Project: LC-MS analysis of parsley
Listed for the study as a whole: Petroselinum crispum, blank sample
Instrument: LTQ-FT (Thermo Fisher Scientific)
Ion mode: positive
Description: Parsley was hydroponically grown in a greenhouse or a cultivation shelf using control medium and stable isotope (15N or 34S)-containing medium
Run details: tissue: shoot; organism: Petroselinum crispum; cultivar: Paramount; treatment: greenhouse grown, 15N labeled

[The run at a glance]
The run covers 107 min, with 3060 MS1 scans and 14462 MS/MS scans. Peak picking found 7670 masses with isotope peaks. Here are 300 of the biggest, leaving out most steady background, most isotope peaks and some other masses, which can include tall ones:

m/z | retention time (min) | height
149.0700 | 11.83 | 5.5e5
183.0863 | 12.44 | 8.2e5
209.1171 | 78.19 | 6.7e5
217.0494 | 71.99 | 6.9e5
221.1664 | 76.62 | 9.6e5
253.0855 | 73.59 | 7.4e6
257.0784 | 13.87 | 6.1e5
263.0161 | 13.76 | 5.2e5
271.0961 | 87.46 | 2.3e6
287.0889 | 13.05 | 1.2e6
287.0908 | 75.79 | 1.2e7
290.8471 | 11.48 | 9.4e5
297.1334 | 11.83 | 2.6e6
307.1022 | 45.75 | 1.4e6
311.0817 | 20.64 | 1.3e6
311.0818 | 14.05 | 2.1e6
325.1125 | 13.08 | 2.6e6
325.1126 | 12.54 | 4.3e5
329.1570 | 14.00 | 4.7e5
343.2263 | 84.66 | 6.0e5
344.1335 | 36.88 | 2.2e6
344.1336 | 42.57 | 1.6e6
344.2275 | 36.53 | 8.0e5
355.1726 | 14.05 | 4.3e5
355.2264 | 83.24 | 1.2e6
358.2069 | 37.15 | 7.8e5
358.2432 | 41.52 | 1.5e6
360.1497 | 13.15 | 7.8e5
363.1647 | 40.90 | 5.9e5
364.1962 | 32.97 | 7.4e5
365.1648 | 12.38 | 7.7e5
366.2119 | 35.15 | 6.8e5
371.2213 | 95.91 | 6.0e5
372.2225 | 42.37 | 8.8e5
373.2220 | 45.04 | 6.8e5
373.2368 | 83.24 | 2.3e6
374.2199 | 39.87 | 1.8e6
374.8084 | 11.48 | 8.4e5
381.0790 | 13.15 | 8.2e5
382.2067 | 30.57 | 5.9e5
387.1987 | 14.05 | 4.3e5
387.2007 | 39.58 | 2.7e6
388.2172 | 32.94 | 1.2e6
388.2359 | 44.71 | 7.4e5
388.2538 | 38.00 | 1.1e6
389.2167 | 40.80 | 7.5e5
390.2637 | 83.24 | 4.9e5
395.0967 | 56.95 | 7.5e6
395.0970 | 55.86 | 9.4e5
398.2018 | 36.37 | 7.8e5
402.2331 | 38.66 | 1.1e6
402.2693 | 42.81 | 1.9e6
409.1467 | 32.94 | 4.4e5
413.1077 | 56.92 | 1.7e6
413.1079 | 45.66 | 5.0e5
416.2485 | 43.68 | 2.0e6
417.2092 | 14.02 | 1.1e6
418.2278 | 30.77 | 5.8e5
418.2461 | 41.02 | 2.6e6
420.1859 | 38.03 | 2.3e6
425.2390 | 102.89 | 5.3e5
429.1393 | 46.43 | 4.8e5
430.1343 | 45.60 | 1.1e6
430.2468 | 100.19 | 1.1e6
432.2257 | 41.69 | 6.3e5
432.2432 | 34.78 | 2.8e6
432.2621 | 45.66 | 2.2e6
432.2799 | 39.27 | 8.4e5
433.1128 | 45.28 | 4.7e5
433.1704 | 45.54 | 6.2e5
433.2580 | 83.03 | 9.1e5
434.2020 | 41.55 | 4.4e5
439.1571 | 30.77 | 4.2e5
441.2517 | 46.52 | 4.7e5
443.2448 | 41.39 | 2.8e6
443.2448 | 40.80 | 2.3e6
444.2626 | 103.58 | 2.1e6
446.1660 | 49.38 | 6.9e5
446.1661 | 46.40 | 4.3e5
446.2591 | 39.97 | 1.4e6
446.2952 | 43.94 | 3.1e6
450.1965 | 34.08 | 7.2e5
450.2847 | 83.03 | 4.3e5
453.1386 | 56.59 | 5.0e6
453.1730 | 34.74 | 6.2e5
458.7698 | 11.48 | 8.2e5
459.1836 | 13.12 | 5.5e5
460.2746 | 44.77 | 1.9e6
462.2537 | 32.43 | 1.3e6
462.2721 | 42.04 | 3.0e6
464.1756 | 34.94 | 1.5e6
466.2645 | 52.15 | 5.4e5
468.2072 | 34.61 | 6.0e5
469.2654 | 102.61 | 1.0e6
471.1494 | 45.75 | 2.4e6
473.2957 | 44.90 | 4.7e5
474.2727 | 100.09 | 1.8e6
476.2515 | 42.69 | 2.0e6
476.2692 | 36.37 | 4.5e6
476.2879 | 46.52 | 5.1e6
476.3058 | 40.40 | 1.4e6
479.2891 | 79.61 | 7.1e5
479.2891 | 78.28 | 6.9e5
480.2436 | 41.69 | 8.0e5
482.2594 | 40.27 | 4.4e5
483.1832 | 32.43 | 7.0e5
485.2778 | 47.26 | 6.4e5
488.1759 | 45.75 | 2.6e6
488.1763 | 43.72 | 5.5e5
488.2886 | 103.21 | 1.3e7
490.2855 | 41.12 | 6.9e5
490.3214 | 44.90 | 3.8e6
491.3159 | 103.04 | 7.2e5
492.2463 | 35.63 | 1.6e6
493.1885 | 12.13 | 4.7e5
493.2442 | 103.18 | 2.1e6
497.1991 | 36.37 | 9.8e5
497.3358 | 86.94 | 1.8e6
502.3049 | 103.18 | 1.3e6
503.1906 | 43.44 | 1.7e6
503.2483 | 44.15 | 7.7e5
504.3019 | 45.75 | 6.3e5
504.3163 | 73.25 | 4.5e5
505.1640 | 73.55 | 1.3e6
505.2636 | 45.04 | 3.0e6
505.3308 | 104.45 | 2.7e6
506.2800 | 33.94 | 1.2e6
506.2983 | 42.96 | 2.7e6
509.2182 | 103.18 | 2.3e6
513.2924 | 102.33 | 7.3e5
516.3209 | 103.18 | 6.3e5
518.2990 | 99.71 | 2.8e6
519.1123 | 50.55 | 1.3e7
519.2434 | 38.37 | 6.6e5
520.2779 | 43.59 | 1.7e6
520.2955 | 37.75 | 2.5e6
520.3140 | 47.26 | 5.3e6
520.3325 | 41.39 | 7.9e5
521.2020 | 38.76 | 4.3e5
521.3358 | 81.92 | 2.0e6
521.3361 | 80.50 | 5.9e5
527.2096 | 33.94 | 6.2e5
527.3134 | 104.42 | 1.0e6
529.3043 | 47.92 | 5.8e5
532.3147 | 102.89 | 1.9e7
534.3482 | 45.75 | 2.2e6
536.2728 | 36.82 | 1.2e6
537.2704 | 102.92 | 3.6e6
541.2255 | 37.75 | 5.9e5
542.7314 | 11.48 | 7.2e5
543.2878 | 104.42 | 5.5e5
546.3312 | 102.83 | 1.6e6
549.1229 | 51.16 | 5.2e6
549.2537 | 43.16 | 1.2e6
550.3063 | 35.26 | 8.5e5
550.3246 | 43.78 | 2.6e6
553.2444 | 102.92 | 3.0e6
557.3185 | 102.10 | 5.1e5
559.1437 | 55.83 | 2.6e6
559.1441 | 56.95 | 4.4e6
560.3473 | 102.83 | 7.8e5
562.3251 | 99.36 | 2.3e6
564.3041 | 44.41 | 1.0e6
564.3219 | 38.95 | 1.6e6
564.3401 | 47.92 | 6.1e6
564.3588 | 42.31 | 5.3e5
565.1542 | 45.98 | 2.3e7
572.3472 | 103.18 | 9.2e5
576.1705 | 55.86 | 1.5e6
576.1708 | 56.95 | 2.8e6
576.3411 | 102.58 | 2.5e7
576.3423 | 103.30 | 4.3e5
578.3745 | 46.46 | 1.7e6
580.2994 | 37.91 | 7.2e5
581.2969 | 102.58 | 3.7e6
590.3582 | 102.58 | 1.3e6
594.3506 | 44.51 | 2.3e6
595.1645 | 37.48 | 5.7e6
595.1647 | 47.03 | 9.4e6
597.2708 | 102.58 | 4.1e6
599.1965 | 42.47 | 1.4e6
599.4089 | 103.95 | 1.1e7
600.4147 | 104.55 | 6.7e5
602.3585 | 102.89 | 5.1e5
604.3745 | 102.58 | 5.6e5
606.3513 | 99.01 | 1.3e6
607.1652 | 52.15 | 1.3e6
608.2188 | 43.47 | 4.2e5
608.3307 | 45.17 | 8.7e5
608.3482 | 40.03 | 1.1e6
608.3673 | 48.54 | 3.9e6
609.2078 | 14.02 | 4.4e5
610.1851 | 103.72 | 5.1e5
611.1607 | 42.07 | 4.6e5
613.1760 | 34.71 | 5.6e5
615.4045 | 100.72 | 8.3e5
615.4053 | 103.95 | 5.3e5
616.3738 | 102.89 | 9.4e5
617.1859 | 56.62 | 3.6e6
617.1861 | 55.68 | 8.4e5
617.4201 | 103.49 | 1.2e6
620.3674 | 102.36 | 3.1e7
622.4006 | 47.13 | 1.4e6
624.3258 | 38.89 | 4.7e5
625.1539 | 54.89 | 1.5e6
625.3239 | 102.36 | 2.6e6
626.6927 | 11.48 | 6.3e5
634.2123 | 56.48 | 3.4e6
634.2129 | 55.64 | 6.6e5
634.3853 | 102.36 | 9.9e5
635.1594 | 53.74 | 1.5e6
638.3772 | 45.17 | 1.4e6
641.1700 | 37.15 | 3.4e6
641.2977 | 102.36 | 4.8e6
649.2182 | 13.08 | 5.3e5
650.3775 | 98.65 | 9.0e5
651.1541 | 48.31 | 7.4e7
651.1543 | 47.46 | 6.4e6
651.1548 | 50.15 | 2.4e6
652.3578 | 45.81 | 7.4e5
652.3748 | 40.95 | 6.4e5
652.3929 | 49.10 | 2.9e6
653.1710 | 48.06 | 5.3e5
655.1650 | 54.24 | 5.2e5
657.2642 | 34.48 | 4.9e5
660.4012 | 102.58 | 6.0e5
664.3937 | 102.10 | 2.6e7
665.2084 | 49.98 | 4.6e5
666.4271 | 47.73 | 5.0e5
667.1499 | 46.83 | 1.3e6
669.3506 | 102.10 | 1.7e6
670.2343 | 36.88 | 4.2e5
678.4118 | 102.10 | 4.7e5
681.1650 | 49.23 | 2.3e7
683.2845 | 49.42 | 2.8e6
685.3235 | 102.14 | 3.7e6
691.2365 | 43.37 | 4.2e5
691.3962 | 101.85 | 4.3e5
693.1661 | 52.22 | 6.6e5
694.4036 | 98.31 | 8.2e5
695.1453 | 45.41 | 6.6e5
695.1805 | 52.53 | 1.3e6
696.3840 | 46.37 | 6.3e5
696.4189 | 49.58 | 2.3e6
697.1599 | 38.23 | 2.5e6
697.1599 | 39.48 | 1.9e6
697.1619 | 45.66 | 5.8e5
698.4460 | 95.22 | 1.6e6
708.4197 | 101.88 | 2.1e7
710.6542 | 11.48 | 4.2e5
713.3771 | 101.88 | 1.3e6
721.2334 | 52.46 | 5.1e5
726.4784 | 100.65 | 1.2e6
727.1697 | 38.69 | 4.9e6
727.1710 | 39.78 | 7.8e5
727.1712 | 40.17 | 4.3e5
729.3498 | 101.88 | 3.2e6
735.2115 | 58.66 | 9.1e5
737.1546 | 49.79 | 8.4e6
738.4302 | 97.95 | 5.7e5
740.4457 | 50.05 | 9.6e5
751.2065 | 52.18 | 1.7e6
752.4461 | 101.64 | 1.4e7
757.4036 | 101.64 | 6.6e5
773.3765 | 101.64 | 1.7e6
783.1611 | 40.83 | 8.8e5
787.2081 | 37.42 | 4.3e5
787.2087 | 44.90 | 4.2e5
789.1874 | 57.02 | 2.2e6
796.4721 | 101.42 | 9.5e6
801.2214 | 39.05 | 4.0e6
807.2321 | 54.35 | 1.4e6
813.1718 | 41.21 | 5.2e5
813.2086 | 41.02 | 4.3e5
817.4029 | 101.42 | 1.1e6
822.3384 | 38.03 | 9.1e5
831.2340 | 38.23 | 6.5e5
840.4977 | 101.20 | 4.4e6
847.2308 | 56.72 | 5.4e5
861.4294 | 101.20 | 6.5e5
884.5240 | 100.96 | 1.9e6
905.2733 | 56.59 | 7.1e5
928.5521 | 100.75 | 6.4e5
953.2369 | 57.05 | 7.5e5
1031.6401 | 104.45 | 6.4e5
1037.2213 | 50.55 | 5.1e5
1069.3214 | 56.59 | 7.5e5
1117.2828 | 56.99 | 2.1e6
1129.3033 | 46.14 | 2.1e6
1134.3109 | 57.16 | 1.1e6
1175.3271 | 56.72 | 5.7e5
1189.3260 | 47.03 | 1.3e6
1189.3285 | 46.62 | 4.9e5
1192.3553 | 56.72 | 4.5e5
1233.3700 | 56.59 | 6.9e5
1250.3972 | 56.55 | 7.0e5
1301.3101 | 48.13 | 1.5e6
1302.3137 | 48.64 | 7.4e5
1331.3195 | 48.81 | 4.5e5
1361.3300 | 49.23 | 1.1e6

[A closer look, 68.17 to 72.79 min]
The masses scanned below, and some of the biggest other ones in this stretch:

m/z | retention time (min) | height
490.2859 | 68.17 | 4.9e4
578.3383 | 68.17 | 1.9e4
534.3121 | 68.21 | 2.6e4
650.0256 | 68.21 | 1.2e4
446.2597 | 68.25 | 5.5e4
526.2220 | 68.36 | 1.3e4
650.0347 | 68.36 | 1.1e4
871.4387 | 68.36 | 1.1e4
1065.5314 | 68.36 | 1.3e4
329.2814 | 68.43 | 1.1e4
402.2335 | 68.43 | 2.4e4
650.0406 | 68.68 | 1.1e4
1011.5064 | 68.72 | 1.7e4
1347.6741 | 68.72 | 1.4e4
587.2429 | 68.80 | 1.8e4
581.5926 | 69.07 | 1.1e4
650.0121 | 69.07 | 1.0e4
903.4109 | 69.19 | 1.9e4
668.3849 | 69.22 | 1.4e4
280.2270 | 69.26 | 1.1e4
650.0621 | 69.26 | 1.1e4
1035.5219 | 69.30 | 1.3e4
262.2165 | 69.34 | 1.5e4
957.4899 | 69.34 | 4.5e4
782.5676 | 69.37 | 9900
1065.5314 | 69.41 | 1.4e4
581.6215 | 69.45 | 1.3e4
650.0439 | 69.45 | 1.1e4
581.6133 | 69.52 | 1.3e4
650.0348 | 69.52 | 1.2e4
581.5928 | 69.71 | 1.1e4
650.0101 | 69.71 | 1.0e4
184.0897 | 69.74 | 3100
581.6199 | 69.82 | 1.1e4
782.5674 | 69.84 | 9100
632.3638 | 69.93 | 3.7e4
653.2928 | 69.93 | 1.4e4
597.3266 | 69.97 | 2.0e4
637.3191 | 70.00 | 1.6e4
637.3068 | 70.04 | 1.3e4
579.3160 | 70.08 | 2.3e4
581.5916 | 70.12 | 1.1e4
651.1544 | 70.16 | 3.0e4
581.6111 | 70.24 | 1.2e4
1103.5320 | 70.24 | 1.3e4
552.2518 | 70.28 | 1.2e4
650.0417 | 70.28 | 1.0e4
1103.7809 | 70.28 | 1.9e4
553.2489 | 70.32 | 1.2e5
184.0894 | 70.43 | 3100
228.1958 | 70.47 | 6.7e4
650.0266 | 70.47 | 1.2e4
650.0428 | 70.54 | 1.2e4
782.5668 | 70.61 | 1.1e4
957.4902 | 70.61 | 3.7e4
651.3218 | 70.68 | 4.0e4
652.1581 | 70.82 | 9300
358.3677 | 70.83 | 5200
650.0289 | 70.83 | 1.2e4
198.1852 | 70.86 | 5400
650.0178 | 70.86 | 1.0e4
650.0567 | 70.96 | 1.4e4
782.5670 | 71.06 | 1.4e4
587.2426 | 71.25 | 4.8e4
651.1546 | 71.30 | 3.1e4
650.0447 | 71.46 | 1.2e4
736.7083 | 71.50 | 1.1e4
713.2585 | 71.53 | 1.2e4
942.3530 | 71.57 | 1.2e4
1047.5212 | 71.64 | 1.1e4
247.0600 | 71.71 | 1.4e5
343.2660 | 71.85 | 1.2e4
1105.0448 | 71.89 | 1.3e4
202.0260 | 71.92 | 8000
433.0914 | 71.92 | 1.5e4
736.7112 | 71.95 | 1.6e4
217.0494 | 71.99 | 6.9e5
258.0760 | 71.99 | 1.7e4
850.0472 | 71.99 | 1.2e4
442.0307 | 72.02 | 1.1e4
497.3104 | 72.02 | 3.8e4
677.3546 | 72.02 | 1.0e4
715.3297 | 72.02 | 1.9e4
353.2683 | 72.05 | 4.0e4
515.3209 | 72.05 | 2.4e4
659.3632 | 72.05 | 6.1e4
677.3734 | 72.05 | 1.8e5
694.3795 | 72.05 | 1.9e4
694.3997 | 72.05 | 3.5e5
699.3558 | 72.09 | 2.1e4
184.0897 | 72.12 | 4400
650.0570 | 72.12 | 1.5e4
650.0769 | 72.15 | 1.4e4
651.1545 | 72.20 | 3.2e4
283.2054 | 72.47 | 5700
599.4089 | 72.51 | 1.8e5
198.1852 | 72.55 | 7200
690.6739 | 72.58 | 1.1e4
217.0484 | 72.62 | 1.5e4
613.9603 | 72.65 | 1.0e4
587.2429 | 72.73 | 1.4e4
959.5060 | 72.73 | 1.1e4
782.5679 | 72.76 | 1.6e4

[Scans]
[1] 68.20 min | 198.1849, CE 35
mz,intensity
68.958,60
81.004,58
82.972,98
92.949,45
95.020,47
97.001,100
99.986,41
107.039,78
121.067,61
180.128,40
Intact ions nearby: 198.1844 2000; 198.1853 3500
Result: Tentative composition C12H24NO+. Some main peaks are unassigned, so the spectrum may be mixed.

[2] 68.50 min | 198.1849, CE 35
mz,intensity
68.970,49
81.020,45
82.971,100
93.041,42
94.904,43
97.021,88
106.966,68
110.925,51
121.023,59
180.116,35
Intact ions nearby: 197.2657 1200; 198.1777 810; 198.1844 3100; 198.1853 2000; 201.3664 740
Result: Tentative composition C12H24NO+. Some main peaks are unassigned, so the spectrum may be mixed.

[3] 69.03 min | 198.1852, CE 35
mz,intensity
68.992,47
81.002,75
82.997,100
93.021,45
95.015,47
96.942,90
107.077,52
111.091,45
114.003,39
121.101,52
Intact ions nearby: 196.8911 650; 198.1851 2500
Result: Tentative composition C12H24NO+. Some main peaks are unassigned, so the spectrum may be mixed.

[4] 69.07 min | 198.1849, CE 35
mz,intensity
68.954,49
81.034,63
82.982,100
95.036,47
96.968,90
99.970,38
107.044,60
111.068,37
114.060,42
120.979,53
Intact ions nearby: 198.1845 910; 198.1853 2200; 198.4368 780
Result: Tentative composition C12H24NO+. Some main peaks are unassigned, so the spectrum may be mixed.

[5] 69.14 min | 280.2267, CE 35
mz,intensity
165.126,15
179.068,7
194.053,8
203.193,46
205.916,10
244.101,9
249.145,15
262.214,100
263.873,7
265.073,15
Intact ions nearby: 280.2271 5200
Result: Tentative composition C17H30NO2+.

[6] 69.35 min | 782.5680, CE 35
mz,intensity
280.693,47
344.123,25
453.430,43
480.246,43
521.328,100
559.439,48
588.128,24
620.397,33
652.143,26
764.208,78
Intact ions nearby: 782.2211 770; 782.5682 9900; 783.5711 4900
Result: A weak lead: PC 36:4, C44H80NO8P, [M+H]+. Some main peaks are unassigned, so the spectrum may be mixed.

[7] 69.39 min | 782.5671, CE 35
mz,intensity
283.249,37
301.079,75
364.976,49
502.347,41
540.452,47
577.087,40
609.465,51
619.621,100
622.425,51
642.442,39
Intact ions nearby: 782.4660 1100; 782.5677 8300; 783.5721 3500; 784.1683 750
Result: Tentative composition C44H81NO8P+. A better scan would help confirm this.

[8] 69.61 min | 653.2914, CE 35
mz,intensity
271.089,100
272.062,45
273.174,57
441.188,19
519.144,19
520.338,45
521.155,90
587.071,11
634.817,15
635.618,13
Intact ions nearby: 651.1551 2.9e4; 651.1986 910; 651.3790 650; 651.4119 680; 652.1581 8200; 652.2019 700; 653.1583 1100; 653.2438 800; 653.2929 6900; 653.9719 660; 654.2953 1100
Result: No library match. Tentative formulas, best first: C23H51N4O13P2+, score 0.42.

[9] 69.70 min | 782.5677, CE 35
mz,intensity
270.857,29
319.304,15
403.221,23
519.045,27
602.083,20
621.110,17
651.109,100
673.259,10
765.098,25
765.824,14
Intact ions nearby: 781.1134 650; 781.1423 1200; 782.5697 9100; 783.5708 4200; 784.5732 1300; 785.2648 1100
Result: Tentative composition C44H81NO8P+. A better scan would help confirm this. Some main peaks are unassigned, so the spectrum may be mixed.

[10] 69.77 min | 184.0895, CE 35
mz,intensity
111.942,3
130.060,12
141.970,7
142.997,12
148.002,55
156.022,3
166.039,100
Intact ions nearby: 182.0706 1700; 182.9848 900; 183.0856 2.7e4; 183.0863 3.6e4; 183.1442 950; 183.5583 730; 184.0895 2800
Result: Tentative composition C6H15O6+. The selected precursor is its M+1 isotope peak.

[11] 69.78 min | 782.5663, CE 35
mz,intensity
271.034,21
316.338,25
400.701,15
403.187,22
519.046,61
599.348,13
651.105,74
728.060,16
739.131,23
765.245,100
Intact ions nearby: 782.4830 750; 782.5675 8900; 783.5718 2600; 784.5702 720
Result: Tentative composition C42H82NNaO8P+. Some main peaks are unassigned, so the spectrum may be mixed.

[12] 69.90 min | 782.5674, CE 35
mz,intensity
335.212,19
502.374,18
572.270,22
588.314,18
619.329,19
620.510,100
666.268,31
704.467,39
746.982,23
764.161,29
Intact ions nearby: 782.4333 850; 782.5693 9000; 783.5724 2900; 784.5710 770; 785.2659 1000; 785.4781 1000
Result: Tentative composition C44H81NO8P+. A better scan would help confirm this. Some main peaks are unassigned, so the spectrum may be mixed.

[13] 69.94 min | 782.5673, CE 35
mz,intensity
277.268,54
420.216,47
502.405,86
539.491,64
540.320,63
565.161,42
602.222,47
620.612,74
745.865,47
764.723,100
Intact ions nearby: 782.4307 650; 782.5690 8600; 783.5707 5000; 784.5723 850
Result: Tentative composition C44H81NO8P+. A better scan would help confirm this. Some main peaks are unassigned, so the spectrum may be mixed.

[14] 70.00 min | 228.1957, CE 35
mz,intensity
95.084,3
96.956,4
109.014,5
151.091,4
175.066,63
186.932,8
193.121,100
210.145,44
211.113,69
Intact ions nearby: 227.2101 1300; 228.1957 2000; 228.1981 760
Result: Tentative composition C13H26NO2+. A better scan would help confirm this. Some main peaks are unassigned, so the spectrum may be mixed.

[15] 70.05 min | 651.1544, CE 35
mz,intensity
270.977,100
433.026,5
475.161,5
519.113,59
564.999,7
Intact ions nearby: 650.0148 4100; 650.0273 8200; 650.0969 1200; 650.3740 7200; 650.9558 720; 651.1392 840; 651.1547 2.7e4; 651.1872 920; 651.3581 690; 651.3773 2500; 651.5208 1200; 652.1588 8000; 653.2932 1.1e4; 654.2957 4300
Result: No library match. Tentative formulas, best first: C29H31O17+, score 0.90. Top candidate: [M+H]+ of C29H30O17. If C29H31O17+: fragments: 519.113 C24H23O13+, 475.161 C24H27O10+, 433.026 C15H13O15+. Precursor loses C5H8O4 to 519.113.

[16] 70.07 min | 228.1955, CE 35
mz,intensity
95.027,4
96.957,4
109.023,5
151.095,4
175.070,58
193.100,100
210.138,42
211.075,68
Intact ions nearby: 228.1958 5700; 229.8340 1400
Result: Tentative composition C13H26NO2+. A better scan would help confirm this. Some main peaks are unassigned, so the spectrum may be mixed.

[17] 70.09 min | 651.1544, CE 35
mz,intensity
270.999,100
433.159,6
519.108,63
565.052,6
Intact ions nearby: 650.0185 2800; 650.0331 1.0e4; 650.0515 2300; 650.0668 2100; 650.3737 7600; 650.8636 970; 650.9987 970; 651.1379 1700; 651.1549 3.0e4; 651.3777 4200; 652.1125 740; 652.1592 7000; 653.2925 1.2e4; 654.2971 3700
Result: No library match. Tentative formulas, best first: C23H32N4O16P+, score 0.15.

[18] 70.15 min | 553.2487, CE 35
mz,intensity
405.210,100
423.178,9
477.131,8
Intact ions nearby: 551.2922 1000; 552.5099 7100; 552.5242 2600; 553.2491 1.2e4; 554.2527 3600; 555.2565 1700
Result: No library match. Tentative formulas, best first: C28H43O7P2+, score 0.32.

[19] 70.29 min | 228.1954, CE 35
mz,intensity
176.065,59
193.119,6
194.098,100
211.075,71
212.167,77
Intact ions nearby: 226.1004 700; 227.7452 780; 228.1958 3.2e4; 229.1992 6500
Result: Tentative composition C13H26NO2+. Some main peaks are unassigned, so the spectrum may be mixed.

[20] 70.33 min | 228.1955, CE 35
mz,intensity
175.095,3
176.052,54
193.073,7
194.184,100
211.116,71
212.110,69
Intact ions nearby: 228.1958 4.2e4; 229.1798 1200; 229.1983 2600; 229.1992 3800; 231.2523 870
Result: Tentative composition C13H26NO2+. Some main peaks are unassigned, so the spectrum may be mixed.

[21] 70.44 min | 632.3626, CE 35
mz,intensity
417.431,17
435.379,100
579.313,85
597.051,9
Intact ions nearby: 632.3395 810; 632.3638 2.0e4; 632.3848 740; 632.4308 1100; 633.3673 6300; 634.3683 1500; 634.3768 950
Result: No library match. No formula scored well.

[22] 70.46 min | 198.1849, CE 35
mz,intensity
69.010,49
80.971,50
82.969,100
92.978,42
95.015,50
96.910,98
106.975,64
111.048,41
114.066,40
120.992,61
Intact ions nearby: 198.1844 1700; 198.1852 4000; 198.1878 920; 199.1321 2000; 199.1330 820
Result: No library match. No formula scored well.

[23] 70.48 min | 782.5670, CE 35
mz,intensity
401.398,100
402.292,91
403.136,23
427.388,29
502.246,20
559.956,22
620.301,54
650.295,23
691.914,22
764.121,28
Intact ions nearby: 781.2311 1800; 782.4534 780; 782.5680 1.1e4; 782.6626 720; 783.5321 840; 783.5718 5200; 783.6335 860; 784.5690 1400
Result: Tentative composition C44H81NO8P+. A better scan would help confirm this. Some main peaks are unassigned, so the spectrum may be mixed.

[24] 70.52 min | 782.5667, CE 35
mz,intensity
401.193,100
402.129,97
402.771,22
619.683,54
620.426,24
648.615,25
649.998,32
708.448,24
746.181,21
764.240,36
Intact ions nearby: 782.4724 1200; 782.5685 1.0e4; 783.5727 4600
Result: Tentative composition C44H81NO8P+. A better scan would help confirm this. Some main peaks are unassigned, so the spectrum may be mixed.

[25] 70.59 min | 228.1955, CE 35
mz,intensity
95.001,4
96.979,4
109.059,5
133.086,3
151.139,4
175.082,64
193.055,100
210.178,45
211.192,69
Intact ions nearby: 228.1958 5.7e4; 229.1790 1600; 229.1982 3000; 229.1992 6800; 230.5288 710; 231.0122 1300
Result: Tentative composition C13H26NO2+. Some main peaks are unassigned, so the spectrum may be mixed.

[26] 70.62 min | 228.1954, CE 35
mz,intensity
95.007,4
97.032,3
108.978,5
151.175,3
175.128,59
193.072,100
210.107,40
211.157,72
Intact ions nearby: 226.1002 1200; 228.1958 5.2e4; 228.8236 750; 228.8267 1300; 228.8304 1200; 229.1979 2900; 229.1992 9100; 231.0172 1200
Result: Tentative composition C13H26NO2+. Some main peaks are unassigned, so the spectrum may be mixed.

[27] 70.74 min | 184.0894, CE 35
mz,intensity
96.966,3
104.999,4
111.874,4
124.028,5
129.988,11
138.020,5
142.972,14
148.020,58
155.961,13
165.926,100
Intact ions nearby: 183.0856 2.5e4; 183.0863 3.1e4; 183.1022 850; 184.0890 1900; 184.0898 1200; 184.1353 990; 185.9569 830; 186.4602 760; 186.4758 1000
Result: Tentative composition C6H15O6+. The selected precursor is its M+1 isotope peak. The spectrum may be mixed.

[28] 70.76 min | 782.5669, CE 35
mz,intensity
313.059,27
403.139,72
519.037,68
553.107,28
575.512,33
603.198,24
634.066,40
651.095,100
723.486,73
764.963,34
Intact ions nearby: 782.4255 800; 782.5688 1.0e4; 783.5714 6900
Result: Tentative composition C44H81NO8P+. A better scan would help confirm this. Some main peaks are unassigned, so the spectrum may be mixed.

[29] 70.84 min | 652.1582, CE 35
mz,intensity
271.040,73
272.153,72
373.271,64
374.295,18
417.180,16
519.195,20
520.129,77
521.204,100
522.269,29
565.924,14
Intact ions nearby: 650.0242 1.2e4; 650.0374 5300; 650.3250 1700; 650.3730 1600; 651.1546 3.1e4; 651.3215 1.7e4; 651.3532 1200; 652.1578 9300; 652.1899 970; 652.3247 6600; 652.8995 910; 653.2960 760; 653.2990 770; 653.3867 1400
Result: Tentative composition C29H31O17+. The selected precursor is its M+1 isotope peak.

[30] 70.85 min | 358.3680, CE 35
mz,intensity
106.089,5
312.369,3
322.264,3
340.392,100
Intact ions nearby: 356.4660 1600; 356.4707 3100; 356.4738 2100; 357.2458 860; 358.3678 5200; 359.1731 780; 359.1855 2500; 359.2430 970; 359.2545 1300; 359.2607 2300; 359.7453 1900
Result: Tentative composition C22H48NO2+. Some main peaks are unassigned, so the spectrum may be mixed.

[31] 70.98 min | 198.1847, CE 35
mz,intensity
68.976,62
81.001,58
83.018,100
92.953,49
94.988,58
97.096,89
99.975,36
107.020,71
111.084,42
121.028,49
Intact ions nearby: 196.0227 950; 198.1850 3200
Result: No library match. No formula scored well.

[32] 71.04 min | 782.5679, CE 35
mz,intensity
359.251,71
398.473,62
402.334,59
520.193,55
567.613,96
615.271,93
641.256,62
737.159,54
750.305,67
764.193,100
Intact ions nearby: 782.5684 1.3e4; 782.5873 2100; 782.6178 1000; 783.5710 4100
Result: Tentative composition C44H81NO8P+. Some main peaks are unassigned, so the spectrum may be mixed.

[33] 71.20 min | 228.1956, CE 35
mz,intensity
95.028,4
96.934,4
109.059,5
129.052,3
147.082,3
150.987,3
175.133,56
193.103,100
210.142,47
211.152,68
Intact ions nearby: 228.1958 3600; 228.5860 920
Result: Tentative composition C13H26NO2+. Some main peaks are unassigned, so the spectrum may be mixed.

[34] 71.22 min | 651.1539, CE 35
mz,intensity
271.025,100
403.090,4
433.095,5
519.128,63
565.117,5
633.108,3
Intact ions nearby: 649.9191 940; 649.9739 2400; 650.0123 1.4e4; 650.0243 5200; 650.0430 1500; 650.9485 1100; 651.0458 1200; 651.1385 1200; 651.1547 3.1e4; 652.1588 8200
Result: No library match. Tentative formulas, best first: C23H32N4O16P+, score 0.28.

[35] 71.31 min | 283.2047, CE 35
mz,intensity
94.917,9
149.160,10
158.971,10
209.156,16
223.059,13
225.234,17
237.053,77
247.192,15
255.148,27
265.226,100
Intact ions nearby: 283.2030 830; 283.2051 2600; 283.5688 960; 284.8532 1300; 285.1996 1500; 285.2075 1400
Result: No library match. No formula scored well.

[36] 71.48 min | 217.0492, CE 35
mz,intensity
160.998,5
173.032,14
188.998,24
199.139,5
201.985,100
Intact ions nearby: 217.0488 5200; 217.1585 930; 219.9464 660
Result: Tentative composition C12H9O4+. A better scan would help confirm this. Some main peaks are unassigned, so the spectrum may be mixed.

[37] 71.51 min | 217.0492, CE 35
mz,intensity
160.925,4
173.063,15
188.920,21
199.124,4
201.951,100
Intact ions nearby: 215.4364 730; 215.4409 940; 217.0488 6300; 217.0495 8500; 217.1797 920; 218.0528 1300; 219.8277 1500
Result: Tentative composition C12H9O4+. A better scan would help confirm this. Some main peaks are unassigned, so the spectrum may be mixed.

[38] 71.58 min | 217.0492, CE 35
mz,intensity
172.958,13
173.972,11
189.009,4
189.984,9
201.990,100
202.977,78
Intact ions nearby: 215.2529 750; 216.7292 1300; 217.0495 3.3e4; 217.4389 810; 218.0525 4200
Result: Tentative composition C12H9O4+. A better scan would help confirm this. Some main peaks are unassigned, so the spectrum may be mixed.

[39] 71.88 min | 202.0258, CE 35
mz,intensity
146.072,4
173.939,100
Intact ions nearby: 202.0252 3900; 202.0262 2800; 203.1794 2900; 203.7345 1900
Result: Likely inorganic or metal-containing ion.

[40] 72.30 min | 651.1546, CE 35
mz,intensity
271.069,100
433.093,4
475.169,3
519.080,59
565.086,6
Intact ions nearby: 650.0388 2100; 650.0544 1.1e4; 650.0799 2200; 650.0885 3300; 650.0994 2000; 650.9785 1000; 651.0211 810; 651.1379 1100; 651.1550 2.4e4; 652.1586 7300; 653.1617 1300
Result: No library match. Tentative formulas, best first: C23H32N4O16P+, score 0.12.

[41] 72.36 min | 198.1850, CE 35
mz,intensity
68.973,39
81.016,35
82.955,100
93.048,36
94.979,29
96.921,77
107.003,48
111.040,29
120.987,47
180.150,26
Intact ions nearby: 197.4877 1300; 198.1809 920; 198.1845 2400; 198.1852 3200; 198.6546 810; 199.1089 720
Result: Tentative composition C12H24NO+. Some main peaks are unassigned, so the spectrum may be mixed. The spectrum may be mixed.

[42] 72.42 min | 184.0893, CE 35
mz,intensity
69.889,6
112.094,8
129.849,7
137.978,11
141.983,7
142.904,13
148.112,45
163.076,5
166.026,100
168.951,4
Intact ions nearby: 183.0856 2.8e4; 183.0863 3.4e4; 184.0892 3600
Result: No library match. No formula scored well. Precursor loses HCl to 148.112.

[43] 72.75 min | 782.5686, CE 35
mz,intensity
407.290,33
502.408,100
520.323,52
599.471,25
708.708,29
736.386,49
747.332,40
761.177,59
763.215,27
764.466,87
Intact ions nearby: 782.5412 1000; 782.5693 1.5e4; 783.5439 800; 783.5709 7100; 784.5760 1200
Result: Tentative composition C44H81NO8P+. Some main peaks are unassigned, so the spectrum may be mixed.

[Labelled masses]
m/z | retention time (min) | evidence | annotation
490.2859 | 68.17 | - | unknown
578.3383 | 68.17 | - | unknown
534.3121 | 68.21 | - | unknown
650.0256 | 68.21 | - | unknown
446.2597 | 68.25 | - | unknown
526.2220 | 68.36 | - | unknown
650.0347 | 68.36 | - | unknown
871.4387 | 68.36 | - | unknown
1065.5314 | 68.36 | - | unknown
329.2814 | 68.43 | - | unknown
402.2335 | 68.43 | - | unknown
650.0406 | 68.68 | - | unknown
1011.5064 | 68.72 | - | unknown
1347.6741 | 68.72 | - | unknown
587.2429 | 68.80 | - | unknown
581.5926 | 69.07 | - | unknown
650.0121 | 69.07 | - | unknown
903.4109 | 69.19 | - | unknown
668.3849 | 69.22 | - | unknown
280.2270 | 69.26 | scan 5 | tentatively C17H30NO2+
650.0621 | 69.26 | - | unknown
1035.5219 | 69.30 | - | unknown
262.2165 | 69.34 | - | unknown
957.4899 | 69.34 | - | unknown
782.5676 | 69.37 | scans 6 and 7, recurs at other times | tentatively PC 36:4, C44H80NO8P [M+H]+ (the spectrum may be mixed) (perhaps background, or a peak's tail)
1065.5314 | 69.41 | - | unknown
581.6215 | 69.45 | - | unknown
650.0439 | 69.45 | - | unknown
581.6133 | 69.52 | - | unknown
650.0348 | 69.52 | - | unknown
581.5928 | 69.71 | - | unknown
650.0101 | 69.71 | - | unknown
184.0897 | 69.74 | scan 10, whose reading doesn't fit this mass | unknown
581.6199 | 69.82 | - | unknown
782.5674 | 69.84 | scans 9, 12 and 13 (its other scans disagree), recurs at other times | tentatively C44H81NO8P+ (the spectrum may be mixed) (perhaps background, or a peak's tail)
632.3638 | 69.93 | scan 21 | unknown
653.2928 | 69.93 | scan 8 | unknown
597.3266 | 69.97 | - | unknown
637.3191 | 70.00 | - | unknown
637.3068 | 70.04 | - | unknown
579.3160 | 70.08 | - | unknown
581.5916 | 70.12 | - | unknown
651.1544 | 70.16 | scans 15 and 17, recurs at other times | unknown (perhaps background, or a peak's tail)
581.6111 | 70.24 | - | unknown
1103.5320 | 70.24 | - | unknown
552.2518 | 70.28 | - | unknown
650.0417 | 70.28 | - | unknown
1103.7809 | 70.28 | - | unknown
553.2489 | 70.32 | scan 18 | unknown
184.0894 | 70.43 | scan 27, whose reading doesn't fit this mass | unknown
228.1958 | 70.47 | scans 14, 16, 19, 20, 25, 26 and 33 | tentatively C13H26NO2+ (the spectrum may be mixed)
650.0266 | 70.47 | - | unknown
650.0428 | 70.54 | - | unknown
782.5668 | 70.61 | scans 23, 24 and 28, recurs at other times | tentatively C44H81NO8P+ (the spectrum may be mixed) (perhaps background, or a peak's tail)
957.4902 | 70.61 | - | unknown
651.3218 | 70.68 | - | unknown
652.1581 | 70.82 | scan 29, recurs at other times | perhaps an isotope peak of C29H31O17+ (perhaps background, or a peak's tail)
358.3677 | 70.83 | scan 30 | tentatively C22H48NO2+ (the spectrum may be mixed)
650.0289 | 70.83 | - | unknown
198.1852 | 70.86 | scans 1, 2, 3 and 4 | tentatively C12H24NO+ (the spectrum may be mixed)
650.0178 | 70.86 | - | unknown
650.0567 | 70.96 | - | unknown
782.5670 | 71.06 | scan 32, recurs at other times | tentatively C44H81NO8P+ (the spectrum may be mixed) (perhaps background, or a peak's tail)
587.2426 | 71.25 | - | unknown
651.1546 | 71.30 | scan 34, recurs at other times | unknown (perhaps background, or a peak's tail)
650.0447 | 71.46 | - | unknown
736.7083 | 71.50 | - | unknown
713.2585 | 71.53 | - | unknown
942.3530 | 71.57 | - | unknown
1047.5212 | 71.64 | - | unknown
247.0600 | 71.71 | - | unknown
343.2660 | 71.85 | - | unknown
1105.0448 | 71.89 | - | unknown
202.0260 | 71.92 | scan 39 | probably an inorganic or metal-containing ion
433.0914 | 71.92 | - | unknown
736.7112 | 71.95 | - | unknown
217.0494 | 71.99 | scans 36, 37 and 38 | tentatively C12H9O4+ (the spectrum may be mixed)
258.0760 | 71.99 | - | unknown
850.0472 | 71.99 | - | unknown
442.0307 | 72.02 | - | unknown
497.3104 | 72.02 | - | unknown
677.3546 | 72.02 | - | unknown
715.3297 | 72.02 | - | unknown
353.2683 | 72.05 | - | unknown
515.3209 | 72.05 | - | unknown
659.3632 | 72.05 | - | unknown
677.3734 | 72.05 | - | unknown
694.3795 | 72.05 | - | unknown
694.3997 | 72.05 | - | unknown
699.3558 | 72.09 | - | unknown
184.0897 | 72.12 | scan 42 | unknown
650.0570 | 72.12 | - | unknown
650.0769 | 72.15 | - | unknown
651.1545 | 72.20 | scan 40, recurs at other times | unknown (perhaps background, or a peak's tail)
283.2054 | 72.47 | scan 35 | unknown
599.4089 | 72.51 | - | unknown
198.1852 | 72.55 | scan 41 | tentatively C12H24NO+ (the spectrum may be mixed)
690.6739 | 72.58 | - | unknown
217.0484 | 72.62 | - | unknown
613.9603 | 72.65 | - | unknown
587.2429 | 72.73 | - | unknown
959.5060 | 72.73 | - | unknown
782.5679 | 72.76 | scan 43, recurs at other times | tentatively C44H81NO8P+ (the spectrum may be mixed) (perhaps background, or a peak's tail)